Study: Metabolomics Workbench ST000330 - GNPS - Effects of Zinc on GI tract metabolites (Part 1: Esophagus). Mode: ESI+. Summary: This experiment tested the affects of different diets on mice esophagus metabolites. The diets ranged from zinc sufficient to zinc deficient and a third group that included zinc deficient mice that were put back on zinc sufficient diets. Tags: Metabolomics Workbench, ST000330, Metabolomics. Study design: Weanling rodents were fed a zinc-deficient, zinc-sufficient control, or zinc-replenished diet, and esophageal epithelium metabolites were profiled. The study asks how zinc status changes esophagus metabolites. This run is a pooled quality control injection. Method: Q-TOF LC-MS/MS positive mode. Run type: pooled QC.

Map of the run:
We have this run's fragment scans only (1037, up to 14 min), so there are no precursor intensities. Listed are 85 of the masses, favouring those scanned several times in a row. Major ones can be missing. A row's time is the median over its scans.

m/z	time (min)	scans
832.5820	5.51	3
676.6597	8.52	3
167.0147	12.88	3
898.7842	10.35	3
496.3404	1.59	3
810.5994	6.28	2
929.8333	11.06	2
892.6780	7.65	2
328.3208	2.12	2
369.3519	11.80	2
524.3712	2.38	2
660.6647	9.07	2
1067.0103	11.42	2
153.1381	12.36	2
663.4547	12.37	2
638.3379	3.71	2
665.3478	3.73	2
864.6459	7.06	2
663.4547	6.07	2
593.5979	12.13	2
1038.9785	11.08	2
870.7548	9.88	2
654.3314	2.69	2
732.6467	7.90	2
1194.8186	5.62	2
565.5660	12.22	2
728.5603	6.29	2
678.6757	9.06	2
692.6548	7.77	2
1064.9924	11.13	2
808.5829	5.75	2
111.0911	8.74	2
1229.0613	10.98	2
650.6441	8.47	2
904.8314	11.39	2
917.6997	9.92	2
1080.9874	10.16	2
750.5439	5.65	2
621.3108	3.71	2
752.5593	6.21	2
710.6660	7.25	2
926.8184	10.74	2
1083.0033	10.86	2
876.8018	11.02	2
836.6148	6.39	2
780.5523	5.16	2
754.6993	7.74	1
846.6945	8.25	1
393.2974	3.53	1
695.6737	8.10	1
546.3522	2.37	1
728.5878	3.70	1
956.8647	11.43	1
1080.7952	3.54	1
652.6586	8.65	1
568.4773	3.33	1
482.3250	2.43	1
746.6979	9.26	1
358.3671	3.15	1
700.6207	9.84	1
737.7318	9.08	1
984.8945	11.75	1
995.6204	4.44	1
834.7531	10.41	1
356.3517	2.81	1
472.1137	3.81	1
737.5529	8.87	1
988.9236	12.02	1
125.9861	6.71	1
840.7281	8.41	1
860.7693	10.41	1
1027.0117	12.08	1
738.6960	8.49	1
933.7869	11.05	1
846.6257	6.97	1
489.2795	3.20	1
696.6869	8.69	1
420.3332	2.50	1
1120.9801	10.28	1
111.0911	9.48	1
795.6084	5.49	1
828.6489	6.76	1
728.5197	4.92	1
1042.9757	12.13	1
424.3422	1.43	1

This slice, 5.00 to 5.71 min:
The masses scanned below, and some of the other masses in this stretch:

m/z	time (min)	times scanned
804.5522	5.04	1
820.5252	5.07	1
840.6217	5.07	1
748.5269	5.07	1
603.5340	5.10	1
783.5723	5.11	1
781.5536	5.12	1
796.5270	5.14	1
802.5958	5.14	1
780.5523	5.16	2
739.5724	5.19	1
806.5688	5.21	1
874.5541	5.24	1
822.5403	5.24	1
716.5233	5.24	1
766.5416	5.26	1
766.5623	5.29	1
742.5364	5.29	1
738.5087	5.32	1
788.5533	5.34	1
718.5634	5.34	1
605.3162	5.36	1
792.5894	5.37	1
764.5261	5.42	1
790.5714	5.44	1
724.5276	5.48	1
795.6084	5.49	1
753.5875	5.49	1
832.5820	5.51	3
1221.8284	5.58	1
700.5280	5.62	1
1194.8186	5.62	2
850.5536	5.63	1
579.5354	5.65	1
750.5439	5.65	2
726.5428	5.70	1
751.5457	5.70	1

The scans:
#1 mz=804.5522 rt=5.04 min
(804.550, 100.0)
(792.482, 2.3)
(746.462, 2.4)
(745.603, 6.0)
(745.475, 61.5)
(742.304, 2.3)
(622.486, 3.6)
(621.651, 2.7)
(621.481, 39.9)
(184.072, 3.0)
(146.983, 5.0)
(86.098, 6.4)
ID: C44H80NNaO8P+; most likely C44H80NO8P as [M+Na]+. No structure assigned. (p = 0.70).
Assigned peaks:
- 146.983 = C4H4O4P+
- 745.475 = C41H71NaO8P+ (loss of C3H9N)
- 804.550 = C44H80NNaO8P+ (precursor)

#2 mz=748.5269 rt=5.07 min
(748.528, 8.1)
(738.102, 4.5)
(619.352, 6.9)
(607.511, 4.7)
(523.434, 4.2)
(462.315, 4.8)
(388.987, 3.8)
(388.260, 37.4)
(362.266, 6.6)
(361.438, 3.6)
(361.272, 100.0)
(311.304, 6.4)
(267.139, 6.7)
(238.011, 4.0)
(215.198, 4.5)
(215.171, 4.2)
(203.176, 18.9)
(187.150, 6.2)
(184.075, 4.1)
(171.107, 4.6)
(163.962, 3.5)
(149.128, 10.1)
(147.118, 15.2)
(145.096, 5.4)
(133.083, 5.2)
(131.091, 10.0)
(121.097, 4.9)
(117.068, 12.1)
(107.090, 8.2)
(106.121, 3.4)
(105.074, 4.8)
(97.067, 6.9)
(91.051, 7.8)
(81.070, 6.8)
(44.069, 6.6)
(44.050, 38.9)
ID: Composition C43H75NO7P+; not identified further. (p = 0.98). Likely class: Glycerophospholipids.
Assigned peaks:
- 44.050 = C2H6N+
- 81.070 = C6H9+
- 117.068 = C9H9+
- 215.198 = C13H27O2+
- 361.272 = C23H37O3+
- 362.266 = C22H36NO3+
- 388.260 = C20H39NO4P+
- 748.528 = C43H75NO7P+ (precursor)

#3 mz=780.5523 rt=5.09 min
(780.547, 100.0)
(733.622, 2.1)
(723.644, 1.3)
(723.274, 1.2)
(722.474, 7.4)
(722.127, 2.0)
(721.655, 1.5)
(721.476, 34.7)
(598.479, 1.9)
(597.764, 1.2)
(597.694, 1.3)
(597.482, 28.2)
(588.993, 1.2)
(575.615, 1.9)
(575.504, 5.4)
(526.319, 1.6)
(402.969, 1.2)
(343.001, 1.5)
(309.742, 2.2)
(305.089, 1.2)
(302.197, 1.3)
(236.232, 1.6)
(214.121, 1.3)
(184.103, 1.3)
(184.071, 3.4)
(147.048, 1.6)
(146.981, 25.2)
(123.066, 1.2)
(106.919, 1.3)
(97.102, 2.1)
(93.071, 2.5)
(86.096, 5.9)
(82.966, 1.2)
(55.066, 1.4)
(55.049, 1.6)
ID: Tentatively the lipid PC 34:2 (C42H80NO8P, [M+Na]+). (p = 0.57).
Assigned peaks:
- 86.096 = C5H12N+
- 146.981 = C2H5NaO4P+
- 575.504 = C40H65NO+•
- 721.476 = C39H71NaO8P+ (loss of C3H9N)
- 780.547 = C42H80NNaO8P+ (precursor)

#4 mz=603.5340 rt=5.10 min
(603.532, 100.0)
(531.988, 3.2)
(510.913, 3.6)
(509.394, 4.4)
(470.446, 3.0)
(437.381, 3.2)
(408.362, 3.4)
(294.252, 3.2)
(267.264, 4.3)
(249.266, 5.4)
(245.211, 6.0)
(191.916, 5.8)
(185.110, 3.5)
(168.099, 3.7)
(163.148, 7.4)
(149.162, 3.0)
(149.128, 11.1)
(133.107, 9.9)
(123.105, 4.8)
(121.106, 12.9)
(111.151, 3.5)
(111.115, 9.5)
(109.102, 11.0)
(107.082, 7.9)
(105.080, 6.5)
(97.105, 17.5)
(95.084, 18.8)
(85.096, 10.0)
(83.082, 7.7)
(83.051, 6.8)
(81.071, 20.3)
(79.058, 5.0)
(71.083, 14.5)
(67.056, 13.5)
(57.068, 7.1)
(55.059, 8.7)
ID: Ion formula probably C39H71O4+. The call may need more than this one scan.

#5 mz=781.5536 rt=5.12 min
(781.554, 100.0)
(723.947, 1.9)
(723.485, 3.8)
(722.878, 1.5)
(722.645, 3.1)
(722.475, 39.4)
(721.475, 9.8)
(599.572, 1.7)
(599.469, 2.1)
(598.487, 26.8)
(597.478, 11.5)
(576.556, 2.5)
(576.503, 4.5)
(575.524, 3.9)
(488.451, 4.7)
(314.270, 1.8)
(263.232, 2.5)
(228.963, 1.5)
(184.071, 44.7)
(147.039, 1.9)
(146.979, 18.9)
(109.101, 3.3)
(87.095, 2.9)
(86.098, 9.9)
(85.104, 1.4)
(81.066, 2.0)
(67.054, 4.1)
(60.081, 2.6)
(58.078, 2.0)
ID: Ion formula probably C42H80NNaO8P+. What was isolated is the M+1 isotope of that ion.

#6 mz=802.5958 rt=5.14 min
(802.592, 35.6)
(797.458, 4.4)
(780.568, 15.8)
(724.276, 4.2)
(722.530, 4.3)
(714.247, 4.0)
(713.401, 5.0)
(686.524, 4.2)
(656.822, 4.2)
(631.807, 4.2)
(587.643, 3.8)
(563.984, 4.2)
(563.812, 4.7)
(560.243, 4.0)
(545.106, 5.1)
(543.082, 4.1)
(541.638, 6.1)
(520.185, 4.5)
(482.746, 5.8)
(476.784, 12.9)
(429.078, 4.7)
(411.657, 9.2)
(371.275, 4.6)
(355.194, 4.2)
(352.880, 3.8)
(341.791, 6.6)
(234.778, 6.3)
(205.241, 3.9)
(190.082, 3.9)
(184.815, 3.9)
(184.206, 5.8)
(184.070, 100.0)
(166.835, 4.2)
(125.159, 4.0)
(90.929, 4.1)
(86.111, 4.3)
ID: Ion formula probably C44H85NO9P+.

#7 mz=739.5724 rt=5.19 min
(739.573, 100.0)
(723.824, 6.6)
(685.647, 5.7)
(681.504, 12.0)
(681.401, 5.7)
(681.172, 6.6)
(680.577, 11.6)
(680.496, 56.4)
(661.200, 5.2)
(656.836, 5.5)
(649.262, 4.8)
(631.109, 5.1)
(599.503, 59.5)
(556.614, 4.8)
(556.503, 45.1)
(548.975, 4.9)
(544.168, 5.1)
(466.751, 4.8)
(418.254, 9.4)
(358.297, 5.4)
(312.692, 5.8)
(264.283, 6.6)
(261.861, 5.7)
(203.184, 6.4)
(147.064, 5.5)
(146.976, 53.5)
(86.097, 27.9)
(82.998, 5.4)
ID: Neutral losses: C3H9N to 680.496. Candidate ion formulas, none certain: C40H81N2NaO6P+ 0.44.

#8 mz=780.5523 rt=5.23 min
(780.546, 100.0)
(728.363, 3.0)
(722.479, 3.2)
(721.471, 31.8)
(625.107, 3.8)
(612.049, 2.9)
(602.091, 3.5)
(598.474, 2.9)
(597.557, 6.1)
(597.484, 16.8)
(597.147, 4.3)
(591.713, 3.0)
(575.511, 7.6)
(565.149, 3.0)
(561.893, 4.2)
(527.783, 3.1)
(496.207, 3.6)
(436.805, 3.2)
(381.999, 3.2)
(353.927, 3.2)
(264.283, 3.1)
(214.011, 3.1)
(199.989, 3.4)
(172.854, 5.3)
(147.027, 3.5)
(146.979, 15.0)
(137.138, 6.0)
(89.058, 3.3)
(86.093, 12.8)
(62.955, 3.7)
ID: Composition C42H80NNaO8P+; not identified further.

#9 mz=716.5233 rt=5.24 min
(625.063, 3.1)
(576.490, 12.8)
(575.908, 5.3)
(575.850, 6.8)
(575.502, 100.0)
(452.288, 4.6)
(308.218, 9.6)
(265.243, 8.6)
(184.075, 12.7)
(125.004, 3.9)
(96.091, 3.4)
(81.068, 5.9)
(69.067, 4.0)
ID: Composition C39H75NO8P+; not identified further.

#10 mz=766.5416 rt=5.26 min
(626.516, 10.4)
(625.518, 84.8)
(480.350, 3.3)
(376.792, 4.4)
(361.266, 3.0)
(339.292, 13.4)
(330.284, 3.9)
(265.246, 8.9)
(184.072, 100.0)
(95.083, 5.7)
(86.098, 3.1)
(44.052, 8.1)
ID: Composition C43H77NO8P+; not identified further. (p = 1.00). Likely class: Glycerophospholipids.
Assigned peaks:
- 184.072 = C5H15NO4P+

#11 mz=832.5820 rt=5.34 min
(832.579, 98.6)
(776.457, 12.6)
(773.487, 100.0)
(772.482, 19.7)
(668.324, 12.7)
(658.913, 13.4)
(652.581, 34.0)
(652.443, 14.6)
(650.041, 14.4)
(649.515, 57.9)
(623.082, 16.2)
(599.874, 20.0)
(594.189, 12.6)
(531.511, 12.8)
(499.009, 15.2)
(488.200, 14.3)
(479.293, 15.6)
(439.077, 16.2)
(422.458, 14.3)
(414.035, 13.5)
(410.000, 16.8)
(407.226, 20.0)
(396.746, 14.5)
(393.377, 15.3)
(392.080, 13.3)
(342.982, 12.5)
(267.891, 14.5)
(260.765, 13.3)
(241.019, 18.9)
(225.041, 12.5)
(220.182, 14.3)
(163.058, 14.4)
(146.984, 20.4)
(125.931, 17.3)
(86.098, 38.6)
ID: Ion formula probably C46H84NNaO8P+.

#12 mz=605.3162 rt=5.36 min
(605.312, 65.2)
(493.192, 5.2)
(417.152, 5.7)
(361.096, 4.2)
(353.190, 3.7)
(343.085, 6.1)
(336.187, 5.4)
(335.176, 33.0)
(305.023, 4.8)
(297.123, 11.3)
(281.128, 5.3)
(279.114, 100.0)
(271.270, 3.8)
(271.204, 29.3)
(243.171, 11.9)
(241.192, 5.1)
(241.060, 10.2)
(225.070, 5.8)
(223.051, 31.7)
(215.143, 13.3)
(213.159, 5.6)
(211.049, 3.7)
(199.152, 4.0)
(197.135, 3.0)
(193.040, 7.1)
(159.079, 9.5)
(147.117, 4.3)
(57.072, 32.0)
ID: Likely Bis (2,4-di-tert-butylphenyl) pentaerythritol diphosphite, CC(C)(C)c1ccc(OP2OCC3(CO2)COP(Oc2ccc(C(C)(C)C)cc2C(C)(C)C)OC3)c(C(C)(C)C)c1 (C33H50O6P2, [M+H]+). (p = 0.75). Likely class: Benzene and substituted derivatives.
Candidates for C33H50O6P2 [M+H]+, with the chance of each:
- 0.75 Bis (2,4-di-tert-butylphenyl) pentaerythritol diphosphite, CC(C)(C)c1ccc(OP2OCC3(CO2)COP(Oc2ccc(C(C)(C)C)cc2C(C)(C)C)OC3)c(C(C)(C)C)c1
- 0.25 none of these
Assigned peaks:
- 147.117 = C11H15+
- 159.079 = C11H11O+
- 223.051 = C11H12O3P+
- 271.204 = C19H27O+
- 279.114 = C15H20O3P+
- 281.128 = C15H22O3P+
- 335.176 = C19H28O3P+
- 605.312 = C33H51O6P2+ (precursor)

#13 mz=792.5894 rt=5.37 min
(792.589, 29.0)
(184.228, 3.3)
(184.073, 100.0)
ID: ether phosphatidylcholine; PC O-38:6; C46H82NO7P; [M+H]+.

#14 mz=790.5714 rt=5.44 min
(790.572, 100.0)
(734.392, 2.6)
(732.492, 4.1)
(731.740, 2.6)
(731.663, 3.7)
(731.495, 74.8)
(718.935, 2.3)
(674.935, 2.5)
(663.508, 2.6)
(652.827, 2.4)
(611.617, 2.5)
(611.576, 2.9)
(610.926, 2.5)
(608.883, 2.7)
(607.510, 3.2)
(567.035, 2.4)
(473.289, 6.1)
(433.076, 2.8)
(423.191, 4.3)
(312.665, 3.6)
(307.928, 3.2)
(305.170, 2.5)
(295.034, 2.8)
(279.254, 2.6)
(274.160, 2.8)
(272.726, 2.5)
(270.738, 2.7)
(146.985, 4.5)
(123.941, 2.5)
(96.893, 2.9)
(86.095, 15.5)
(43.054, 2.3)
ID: Probably PC O-36:4, C44H82NO7P, as [M+Na]+. (p = 0.75).
Assigned peaks:
- 731.495 = C41H73NaO7P+ (loss of C3H9N)
- 732.492 = C40H72NNaO7P+ (loss of C4H10)
- 790.572 = C44H82NNaO7P+ (precursor)

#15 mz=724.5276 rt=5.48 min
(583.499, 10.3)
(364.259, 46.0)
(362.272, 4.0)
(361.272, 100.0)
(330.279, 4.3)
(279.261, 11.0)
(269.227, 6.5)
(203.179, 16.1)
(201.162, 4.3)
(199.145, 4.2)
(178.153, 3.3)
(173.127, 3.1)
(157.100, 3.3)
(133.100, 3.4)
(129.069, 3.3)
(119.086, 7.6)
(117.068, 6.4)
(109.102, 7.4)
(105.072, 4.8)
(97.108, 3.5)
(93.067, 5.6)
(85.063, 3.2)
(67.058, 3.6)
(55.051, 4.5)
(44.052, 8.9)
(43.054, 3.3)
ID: Composition C41H75NO7P+; not identified further. (p = 1.00). Likely class: Glycerophospholipids.
Assigned peaks:
- 201.162 = C15H21+
- 203.179 = C15H23+
- 361.272 = C23H37O3+
- 364.259 = C18H39NO4P+

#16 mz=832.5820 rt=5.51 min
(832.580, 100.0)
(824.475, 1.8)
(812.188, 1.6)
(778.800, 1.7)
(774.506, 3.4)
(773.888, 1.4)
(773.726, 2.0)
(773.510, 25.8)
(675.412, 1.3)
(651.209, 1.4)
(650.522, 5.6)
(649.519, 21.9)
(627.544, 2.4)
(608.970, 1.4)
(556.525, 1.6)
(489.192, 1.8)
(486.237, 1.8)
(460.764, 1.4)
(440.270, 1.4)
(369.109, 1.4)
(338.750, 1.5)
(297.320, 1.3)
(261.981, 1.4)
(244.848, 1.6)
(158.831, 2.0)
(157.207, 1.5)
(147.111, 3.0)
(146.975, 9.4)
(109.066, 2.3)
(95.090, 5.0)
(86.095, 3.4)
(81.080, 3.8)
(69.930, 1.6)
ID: Ion formula probably C46H84NNaO8P+.

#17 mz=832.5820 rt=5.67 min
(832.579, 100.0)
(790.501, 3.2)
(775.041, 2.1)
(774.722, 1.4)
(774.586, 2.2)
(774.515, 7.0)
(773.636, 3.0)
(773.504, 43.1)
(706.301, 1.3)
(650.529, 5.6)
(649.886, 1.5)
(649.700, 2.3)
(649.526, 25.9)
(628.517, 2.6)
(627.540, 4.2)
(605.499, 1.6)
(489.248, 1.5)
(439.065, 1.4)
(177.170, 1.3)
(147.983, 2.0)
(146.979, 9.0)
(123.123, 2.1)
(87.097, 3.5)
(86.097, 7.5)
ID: Ion formula probably C46H84NNaO8P+. (p = 0.81).
Assigned peaks:
- 86.097 = C5H12N+
- 649.526 = C38H75NaO4P+
- 773.504 = C43H75NaO8P+ (loss of C3H9N)
- 774.515 = C43H76NaO8P+•
- 832.579 = C46H84NNaO8P+ (precursor)

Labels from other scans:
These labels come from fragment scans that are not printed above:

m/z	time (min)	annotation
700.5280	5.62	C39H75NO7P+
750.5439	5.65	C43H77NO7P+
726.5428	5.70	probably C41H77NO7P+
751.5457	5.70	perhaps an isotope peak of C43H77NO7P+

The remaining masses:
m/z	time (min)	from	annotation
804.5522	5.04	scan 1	probably C44H80NO8P [M+Na]+
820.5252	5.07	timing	probably [M+K]+ of the molecule that gives 804.5522 (C44H80NO8P)
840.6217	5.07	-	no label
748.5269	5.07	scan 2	C43H75NO7P+
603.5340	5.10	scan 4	tentatively C39H71O4+
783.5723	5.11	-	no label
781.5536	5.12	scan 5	perhaps an isotope peak of C42H80NNaO8P+
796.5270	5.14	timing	probably [M+K]+ of the molecule that gives 780.5523 (tentatively PC 34:2)
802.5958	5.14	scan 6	tentatively C44H85NO9P+
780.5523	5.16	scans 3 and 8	tentatively PC 34:2, C42H80NO8P [M+Na]+
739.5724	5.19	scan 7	no label
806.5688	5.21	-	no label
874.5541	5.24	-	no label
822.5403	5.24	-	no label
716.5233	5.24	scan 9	probably C39H75NO8P+
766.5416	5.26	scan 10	C43H77NO8P+
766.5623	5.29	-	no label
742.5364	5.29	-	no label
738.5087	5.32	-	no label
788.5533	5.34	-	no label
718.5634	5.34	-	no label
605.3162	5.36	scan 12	likely Bis (2,4-di-tert-butylphenyl) pentaerythritol diphosphite, C33H50O6P2 [M+H]+, usually a lab contaminant
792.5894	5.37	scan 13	PC O-38:6, C46H82NO7P [M+H]+
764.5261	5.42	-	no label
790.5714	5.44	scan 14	likely PC O-36:4, C44H82NO7P [M+Na]+
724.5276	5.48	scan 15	C41H75NO7P+
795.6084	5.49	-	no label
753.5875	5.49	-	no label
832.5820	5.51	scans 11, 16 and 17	tentatively C46H84NNaO8P+
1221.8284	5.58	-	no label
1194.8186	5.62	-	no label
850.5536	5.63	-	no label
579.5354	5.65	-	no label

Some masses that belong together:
- At 5.04 min, 2 masses probably come from one molecule, C44H80NO8P: 804.5522 [M+Na]+ and 820.5252 [M+K]+.
- At 5.16 min, 2 masses probably come from one molecule, tentatively PC 34:2 (C42H80NO8P): 780.5523 [M+Na]+ and 796.5270 [M+K]+.